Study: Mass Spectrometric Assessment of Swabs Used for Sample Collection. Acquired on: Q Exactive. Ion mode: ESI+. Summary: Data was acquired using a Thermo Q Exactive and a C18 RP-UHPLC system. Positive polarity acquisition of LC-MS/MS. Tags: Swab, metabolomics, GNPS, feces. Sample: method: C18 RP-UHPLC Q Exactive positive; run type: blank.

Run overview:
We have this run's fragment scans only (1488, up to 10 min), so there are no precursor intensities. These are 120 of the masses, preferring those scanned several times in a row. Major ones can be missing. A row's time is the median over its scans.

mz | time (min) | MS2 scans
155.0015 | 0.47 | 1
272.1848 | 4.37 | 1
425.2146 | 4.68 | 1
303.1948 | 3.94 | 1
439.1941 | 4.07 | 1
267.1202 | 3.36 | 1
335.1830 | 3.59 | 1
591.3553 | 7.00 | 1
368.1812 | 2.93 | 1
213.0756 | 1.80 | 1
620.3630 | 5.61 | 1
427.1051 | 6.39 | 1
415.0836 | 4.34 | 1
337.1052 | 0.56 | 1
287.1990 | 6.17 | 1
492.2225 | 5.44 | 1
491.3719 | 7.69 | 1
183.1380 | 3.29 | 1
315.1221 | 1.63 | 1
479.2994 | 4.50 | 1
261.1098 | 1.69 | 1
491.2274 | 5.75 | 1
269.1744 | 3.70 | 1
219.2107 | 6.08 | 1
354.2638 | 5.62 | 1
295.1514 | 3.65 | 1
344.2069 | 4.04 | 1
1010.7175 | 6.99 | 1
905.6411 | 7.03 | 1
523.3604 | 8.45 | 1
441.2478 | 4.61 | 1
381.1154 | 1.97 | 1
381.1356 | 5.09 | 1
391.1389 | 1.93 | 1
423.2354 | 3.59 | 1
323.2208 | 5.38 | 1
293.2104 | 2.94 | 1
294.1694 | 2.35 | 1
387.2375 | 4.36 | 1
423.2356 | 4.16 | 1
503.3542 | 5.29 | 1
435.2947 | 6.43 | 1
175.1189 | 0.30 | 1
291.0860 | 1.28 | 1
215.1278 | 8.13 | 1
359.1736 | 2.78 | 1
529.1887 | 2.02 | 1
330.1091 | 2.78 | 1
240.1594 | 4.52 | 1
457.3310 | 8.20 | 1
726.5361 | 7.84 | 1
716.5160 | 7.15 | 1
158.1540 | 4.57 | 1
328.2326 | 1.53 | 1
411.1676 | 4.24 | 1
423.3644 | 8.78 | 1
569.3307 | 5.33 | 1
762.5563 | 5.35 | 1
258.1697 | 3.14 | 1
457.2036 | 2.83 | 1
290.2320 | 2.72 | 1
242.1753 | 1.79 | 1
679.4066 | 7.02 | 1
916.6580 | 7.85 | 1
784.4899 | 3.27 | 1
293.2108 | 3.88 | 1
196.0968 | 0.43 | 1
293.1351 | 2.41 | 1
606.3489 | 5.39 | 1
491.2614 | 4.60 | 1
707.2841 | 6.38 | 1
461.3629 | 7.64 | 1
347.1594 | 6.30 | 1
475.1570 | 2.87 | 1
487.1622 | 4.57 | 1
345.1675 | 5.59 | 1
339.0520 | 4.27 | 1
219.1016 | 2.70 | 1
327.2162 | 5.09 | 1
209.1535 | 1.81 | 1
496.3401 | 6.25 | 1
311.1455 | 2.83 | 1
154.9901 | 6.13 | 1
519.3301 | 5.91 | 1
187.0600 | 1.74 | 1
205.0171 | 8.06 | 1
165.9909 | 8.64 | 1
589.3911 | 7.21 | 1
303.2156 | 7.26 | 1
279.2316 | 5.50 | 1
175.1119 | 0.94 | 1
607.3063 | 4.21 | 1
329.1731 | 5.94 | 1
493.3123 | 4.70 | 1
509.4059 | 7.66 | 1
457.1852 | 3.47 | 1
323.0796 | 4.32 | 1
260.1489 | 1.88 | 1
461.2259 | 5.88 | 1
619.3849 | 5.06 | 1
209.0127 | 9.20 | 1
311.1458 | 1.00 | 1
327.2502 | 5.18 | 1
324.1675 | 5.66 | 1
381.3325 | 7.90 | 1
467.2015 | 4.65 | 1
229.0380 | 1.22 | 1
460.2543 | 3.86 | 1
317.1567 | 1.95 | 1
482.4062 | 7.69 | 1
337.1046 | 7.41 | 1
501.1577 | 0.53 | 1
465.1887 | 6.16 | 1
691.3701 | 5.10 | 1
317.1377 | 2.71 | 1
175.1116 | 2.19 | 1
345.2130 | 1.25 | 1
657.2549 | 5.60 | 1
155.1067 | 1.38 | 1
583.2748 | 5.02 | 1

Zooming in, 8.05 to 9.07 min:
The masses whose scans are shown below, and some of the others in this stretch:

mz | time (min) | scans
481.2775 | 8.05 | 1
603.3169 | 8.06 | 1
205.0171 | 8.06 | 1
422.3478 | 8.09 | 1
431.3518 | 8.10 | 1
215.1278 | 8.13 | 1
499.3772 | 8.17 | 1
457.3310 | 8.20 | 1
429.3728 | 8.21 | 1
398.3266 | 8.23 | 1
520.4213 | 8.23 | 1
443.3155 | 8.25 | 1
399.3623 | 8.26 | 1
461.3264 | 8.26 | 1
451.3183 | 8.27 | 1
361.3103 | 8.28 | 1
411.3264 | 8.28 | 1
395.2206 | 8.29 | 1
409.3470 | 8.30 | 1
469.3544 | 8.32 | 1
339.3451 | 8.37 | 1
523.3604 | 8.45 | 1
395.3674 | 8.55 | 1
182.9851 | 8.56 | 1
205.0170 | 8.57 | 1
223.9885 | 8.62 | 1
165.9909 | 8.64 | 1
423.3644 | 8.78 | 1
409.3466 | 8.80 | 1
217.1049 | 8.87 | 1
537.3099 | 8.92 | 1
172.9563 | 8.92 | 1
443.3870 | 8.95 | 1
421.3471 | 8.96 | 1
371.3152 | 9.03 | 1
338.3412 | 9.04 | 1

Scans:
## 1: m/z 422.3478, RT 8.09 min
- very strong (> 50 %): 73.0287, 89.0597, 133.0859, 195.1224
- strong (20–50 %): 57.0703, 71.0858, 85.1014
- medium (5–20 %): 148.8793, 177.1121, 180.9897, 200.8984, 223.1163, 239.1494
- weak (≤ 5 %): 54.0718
C22H48NO6+; most likely C22H44O6 as [M+NH4]+. No structure assigned. Class: Carboxylic acids and derivatives.
Chance of each structure for C22H44O6 [M+NH4]+: CCCCCCCCCCCCCOCCOCCOCCOCCOC=O (in silico) (20%); something else (80%)
Peak assignments: m/z 57.0703 C4H9+; m/z 71.0858 C5H11+; m/z 73.0287 C3H5O2+; m/z 85.1014 C6H13+; m/z 195.1224 C8H19O5+; m/z 239.1494 C10H23O6+

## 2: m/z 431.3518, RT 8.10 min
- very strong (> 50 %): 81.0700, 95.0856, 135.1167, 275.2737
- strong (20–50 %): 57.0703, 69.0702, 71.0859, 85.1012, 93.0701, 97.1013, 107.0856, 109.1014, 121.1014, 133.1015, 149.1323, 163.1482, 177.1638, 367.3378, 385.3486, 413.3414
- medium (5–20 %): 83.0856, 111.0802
Composition C28H47O3+; not identified further.
Peak assignments: m/z 57.0703 C4H9+; m/z 69.0702 C5H9+; m/z 71.0859 C5H11+; m/z 81.0700 C6H9+; m/z 83.0856 C6H11+; m/z 85.1012 C6H13+; m/z 93.0701 C7H9+; m/z 95.0856 C7H11+; m/z 97.1013 C7H13+; m/z 107.0856 C8H11+; m/z 109.1014 C8H13+; m/z 111.0802 C7H11O+; m/z 121.1014 C9H13+; m/z 133.1015 C10H13+; m/z 135.1167 C10H15+; m/z 149.1323 C11H17+; m/z 163.1482 C12H19+; m/z 177.1638 C13H21+; m/z 275.2737 C20H35+; m/z 413.3414 C28H45O2+ (loss of H2O)

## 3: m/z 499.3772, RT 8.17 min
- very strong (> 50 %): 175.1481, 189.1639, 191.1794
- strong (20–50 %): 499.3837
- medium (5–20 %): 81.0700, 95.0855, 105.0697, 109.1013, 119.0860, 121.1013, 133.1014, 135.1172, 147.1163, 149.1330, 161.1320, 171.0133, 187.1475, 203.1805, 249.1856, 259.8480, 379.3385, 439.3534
Composition C32H51O4+; not identified further. Class: Prenol lipids.
Peak assignments: m/z 81.0700 C6H9+; m/z 95.0855 C7H11+; m/z 105.0697 C8H9+; m/z 109.1013 C8H13+; m/z 119.0860 C9H11+; m/z 121.1013 C9H13+; m/z 133.1014 C10H13+; m/z 135.1172 C10H15+; m/z 147.1163 C11H15+; m/z 149.1330 C11H17+; m/z 161.1320 C12H17+; m/z 175.1481 C13H19+; m/z 187.1475 C14H19+; m/z 189.1639 C14H21+; m/z 191.1794 C14H23+; m/z 203.1805 C15H23+; m/z 249.1856 C16H25O2+; m/z 499.3837 C32H51O4+ precursor

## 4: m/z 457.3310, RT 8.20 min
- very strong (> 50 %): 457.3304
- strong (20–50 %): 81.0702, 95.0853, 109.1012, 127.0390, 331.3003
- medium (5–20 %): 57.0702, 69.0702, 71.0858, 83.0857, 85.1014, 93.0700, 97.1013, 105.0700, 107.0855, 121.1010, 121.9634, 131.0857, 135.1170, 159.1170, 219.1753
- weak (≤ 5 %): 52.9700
Composition C29H45O4+; not identified further.
Peak assignments: m/z 57.0702 C4H9+; m/z 69.0702 C5H9+; m/z 71.0858 C5H11+; m/z 81.0702 C6H9+; m/z 83.0857 C6H11+; m/z 85.1014 C6H13+; m/z 93.0700 C7H9+; m/z 95.0853 C7H11+; m/z 97.1013 C7H13+; m/z 105.0700 C8H9+; m/z 107.0855 C8H11+; m/z 109.1012 C8H13+; m/z 121.1010 C9H13+; m/z 127.0390 C6H7O3+; m/z 131.0857 C10H11+; m/z 135.1170 C10H15+; m/z 159.1170 C12H15+; m/z 219.1753 C15H23O+; m/z 331.3003 C23H39O+; m/z 457.3304 C29H45O4+ precursor

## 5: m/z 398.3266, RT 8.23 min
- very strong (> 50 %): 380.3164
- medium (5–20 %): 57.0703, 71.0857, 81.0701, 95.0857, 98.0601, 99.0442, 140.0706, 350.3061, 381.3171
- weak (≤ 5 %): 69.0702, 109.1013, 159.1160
Composition C23H44NO4+; not identified further.
Peak assignments: m/z 57.0703 C4H9+; m/z 69.0702 C5H9+; m/z 71.0857 C5H11+; m/z 81.0701 C6H9+; m/z 95.0857 C7H11+; m/z 98.0601 C5H8NO+; m/z 99.0442 C5H7O2+; m/z 109.1013 C8H13+; m/z 140.0706 C7H10NO2+; m/z 159.1160 C12H15+; m/z 350.3061 C22H40NO2+ (loss of CH4O2); m/z 380.3164 C23H42NO3+ (loss of H2O)

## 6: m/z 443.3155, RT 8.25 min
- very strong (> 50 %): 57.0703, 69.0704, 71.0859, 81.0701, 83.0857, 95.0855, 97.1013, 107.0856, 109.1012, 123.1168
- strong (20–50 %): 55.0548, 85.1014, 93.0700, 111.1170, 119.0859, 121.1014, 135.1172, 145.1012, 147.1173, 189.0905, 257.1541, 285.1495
Composition C28H43O4+; not identified further.
Peak assignments: m/z 55.0548 C4H7+; m/z 57.0703 C4H9+; m/z 69.0704 C5H9+; m/z 71.0859 C5H11+; m/z 81.0701 C6H9+; m/z 83.0857 C6H11+; m/z 85.1014 C6H13+; m/z 93.0700 C7H9+; m/z 95.0855 C7H11+; m/z 97.1013 C7H13+; m/z 107.0856 C8H11+; m/z 109.1012 C8H13+; m/z 111.1170 C8H15+; m/z 119.0859 C9H11+; m/z 121.1014 C9H13+; m/z 123.1168 C9H15+; m/z 135.1172 C10H15+; m/z 145.1012 C11H13+; m/z 147.1173 C11H15+; m/z 189.0905 C12H13O2+; m/z 257.1541 C17H21O2+; m/z 285.1495 C18H21O3+

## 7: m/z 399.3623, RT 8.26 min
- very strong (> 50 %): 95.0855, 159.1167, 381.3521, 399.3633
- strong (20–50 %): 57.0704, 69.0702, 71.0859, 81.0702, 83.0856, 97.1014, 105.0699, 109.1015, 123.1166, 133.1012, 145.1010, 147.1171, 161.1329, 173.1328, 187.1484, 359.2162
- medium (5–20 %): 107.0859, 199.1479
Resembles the [M+H-H2O]+ spectrum of 7alpha-Hydroxycholesterol (CC(C)CCCC(C)C1CCC2C3C(O)C=C4CC(O)CCC4(C)C3CCC12C, m/z 385.3465); the precursor differs by +CH2. (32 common, 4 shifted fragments) Ion formula C28H47O+. Suggests one more CH2 (methylated form or homolog). The formula is firmer than the structure.
Peak assignments: m/z 57.0704 C4H9+; m/z 69.0702 C5H9+; m/z 71.0859 C5H11+; m/z 81.0702 C6H9+; m/z 83.0856 C6H11+; m/z 95.0855 C7H11+; m/z 97.1014 C7H13+; m/z 105.0699 C8H9+; m/z 107.0859 C8H11+; m/z 109.1015 C8H13+; m/z 123.1166 C9H15+; m/z 133.1012 C10H13+; m/z 145.1010 C11H13+; m/z 147.1171 C11H15+; m/z 159.1167 C12H15+; m/z 161.1329 C12H17+; m/z 173.1328 C13H17+; m/z 187.1484 C14H19+; m/z 199.1479 C15H19+; m/z 381.3521 C28H45+ (loss of H2O); m/z 399.3633 C28H47O+ precursor

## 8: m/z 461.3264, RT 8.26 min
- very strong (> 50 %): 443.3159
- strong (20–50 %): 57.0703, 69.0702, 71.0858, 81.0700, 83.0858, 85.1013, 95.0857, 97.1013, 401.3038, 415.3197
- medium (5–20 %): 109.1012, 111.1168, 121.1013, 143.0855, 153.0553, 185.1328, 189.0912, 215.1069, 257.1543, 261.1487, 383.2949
Composition C28H45O5+; not identified further.
Peak assignments: m/z 57.0703 C4H9+; m/z 69.0702 C5H9+; m/z 71.0858 C5H11+; m/z 81.0700 C6H9+; m/z 83.0858 C6H11+; m/z 85.1013 C6H13+; m/z 95.0857 C7H11+; m/z 97.1013 C7H13+; m/z 109.1012 C8H13+; m/z 111.1168 C8H15+; m/z 121.1013 C9H13+; m/z 143.0855 C11H11+; m/z 153.0553 C8H9O3+; m/z 185.1328 C14H17+; m/z 189.0912 C12H13O2+; m/z 215.1069 C14H15O2+; m/z 257.1543 C17H21O2+; m/z 261.1487 C16H21O3+; m/z 383.2949 C26H39O2+ (loss of C2H6O3); m/z 401.3038 C26H41O3+ (loss of C2H4O2); m/z 415.3197 C27H43O3+ (loss of CH2O2); m/z 443.3159 C28H43O4+ (loss of H2O)

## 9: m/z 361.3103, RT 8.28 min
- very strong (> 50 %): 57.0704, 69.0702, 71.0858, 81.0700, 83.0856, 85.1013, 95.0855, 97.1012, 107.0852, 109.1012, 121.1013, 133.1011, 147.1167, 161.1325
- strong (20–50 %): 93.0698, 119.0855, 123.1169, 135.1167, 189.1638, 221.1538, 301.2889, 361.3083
Ion formula probably C24H41O2+.
Peak assignments: m/z 57.0704 C4H9+; m/z 69.0702 C5H9+; m/z 71.0858 C5H11+; m/z 81.0700 C6H9+; m/z 83.0856 C6H11+; m/z 85.1013 C6H13+; m/z 93.0698 C7H9+; m/z 95.0855 C7H11+; m/z 97.1012 C7H13+; m/z 107.0852 C8H11+; m/z 109.1012 C8H13+; m/z 119.0855 C9H11+; m/z 121.1013 C9H13+; m/z 123.1169 C9H15+; m/z 133.1011 C10H13+; m/z 135.1167 C10H15+; m/z 147.1167 C11H15+; m/z 161.1325 C12H17+; m/z 189.1638 C14H21+; m/z 221.1538 C14H21O2+; m/z 301.2889 C22H37+ (loss of C2H4O2); m/z 361.3083 C24H41O2+ precursor

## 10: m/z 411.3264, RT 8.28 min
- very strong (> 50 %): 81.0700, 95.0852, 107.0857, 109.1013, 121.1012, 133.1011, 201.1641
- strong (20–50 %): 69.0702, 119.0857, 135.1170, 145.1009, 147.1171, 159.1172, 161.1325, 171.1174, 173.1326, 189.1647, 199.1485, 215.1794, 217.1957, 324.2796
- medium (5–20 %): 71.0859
Composition C28H43O2+; not identified further.
Peak assignments: m/z 69.0702 C5H9+; m/z 71.0859 C5H11+; m/z 81.0700 C6H9+; m/z 95.0852 C7H11+; m/z 107.0857 C8H11+; m/z 109.1013 C8H13+; m/z 119.0857 C9H11+; m/z 121.1012 C9H13+; m/z 133.1011 C10H13+; m/z 135.1170 C10H15+; m/z 145.1009 C11H13+; m/z 147.1171 C11H15+; m/z 159.1172 C12H15+; m/z 161.1325 C12H17+; m/z 171.1174 C13H15+; m/z 173.1326 C13H17+; m/z 189.1647 C14H21+; m/z 199.1485 C15H19+; m/z 201.1641 C15H21+; m/z 215.1794 C16H23+; m/z 217.1957 C16H25+

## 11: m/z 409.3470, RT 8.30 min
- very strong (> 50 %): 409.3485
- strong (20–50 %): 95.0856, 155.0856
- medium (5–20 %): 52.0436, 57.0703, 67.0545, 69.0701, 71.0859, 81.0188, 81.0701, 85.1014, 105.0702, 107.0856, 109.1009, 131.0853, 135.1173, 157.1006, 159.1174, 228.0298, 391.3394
Ion formula probably C29H45O+.
Peak assignments: m/z 57.0703 C4H9+; m/z 67.0545 C5H7+; m/z 69.0701 C5H9+; m/z 71.0859 C5H11+; m/z 81.0701 C6H9+; m/z 85.1014 C6H13+; m/z 95.0856 C7H11+; m/z 105.0702 C8H9+; m/z 107.0856 C8H11+; m/z 109.1009 C8H13+; m/z 131.0853 C10H11+; m/z 135.1173 C10H15+; m/z 155.0856 C12H11+; m/z 157.1006 C12H13+; m/z 159.1174 C12H15+; m/z 409.3485 C29H45O+ precursor

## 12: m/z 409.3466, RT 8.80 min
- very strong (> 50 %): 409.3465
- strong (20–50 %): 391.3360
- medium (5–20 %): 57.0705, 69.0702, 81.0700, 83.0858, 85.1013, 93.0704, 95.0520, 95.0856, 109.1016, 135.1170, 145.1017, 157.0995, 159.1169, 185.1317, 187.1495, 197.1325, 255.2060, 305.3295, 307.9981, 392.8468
Ion formula probably C29H45O+.
Peak assignments: m/z 57.0705 C4H9+; m/z 69.0702 C5H9+; m/z 81.0700 C6H9+; m/z 83.0858 C6H11+; m/z 85.1013 C6H13+; m/z 93.0704 C7H9+; m/z 95.0856 C7H11+; m/z 109.1016 C8H13+; m/z 135.1170 C10H15+; m/z 145.1017 C11H13+; m/z 159.1169 C12H15+; m/z 185.1317 C14H17+; m/z 197.1325 C15H17+; m/z 391.3360 C29H43+ (loss of H2O); m/z 409.3465 C29H45O+ precursor

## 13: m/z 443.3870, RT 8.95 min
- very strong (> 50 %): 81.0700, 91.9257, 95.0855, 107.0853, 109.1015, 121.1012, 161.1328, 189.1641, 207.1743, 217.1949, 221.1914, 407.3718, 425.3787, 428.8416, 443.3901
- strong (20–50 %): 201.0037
Composition C30H51O2+; not identified further. Class: Prenol lipids.
Peak assignments: m/z 81.0700 C6H9+; m/z 95.0855 C7H11+; m/z 107.0853 C8H11+; m/z 109.1015 C8H13+; m/z 121.1012 C9H13+; m/z 161.1328 C12H17+; m/z 189.1641 C14H21+; m/z 207.1743 C14H23O+; m/z 217.1949 C16H25+; m/z 425.3787 C30H49O+ (loss of H2O); m/z 443.3901 C30H51O2+ precursor

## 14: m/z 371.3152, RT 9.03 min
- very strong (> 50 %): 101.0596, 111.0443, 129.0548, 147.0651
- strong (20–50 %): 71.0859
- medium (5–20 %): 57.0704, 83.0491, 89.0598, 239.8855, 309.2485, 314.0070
Putatively Di(2-ethylhexyl) adipate (C22H42O4, [M+H]+): CCCCC(CC)COC(=O)CCCCC(=O)OCC(CC)CCCC No standard was run, so an isomer is possible. Class: Lipids and lipid-like molecules / Fatty Acyls.
Peak assignments: m/z 57.0704 C4H9+; m/z 71.0859 C5H11+; m/z 101.0596 C5H9O2+; m/z 111.0443 C6H7O2+; m/z 129.0548 C6H9O3+; m/z 147.0651 C6H11O4+

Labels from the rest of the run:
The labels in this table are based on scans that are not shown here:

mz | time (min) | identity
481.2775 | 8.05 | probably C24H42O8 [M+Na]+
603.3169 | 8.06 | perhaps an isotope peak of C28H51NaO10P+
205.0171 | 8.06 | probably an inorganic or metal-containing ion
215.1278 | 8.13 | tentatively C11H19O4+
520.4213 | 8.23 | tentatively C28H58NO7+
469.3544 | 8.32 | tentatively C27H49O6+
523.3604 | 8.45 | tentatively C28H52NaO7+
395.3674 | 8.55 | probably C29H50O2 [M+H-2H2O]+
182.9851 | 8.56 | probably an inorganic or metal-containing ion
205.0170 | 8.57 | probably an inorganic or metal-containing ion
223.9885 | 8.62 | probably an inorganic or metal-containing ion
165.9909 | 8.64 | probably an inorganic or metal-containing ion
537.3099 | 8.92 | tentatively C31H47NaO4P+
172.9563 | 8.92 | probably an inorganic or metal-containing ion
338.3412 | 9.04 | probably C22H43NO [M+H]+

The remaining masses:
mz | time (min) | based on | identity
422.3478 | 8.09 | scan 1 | probably C22H44O6 [M+NH4]+
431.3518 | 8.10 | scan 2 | C28H47O3+
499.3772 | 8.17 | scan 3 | C32H51O4+
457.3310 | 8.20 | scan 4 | C29H45O4+
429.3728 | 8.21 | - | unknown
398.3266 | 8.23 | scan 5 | C23H44NO4+
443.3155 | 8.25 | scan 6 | C28H43O4+
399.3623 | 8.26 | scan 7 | C28H47O+
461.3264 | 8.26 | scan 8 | C28H45O5+
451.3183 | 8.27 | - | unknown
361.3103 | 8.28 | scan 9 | tentatively C24H41O2+
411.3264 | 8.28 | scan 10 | C28H43O2+
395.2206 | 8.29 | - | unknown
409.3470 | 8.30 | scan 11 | tentatively C29H45O+
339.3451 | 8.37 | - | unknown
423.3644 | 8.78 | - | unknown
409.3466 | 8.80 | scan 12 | tentatively C29H45O+
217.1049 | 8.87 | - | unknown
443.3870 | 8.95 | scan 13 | C30H51O2+
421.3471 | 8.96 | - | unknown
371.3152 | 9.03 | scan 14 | putatively Di(2-ethylhexyl) adipate, C22H42O4 [M+H]+, usually a lab contaminant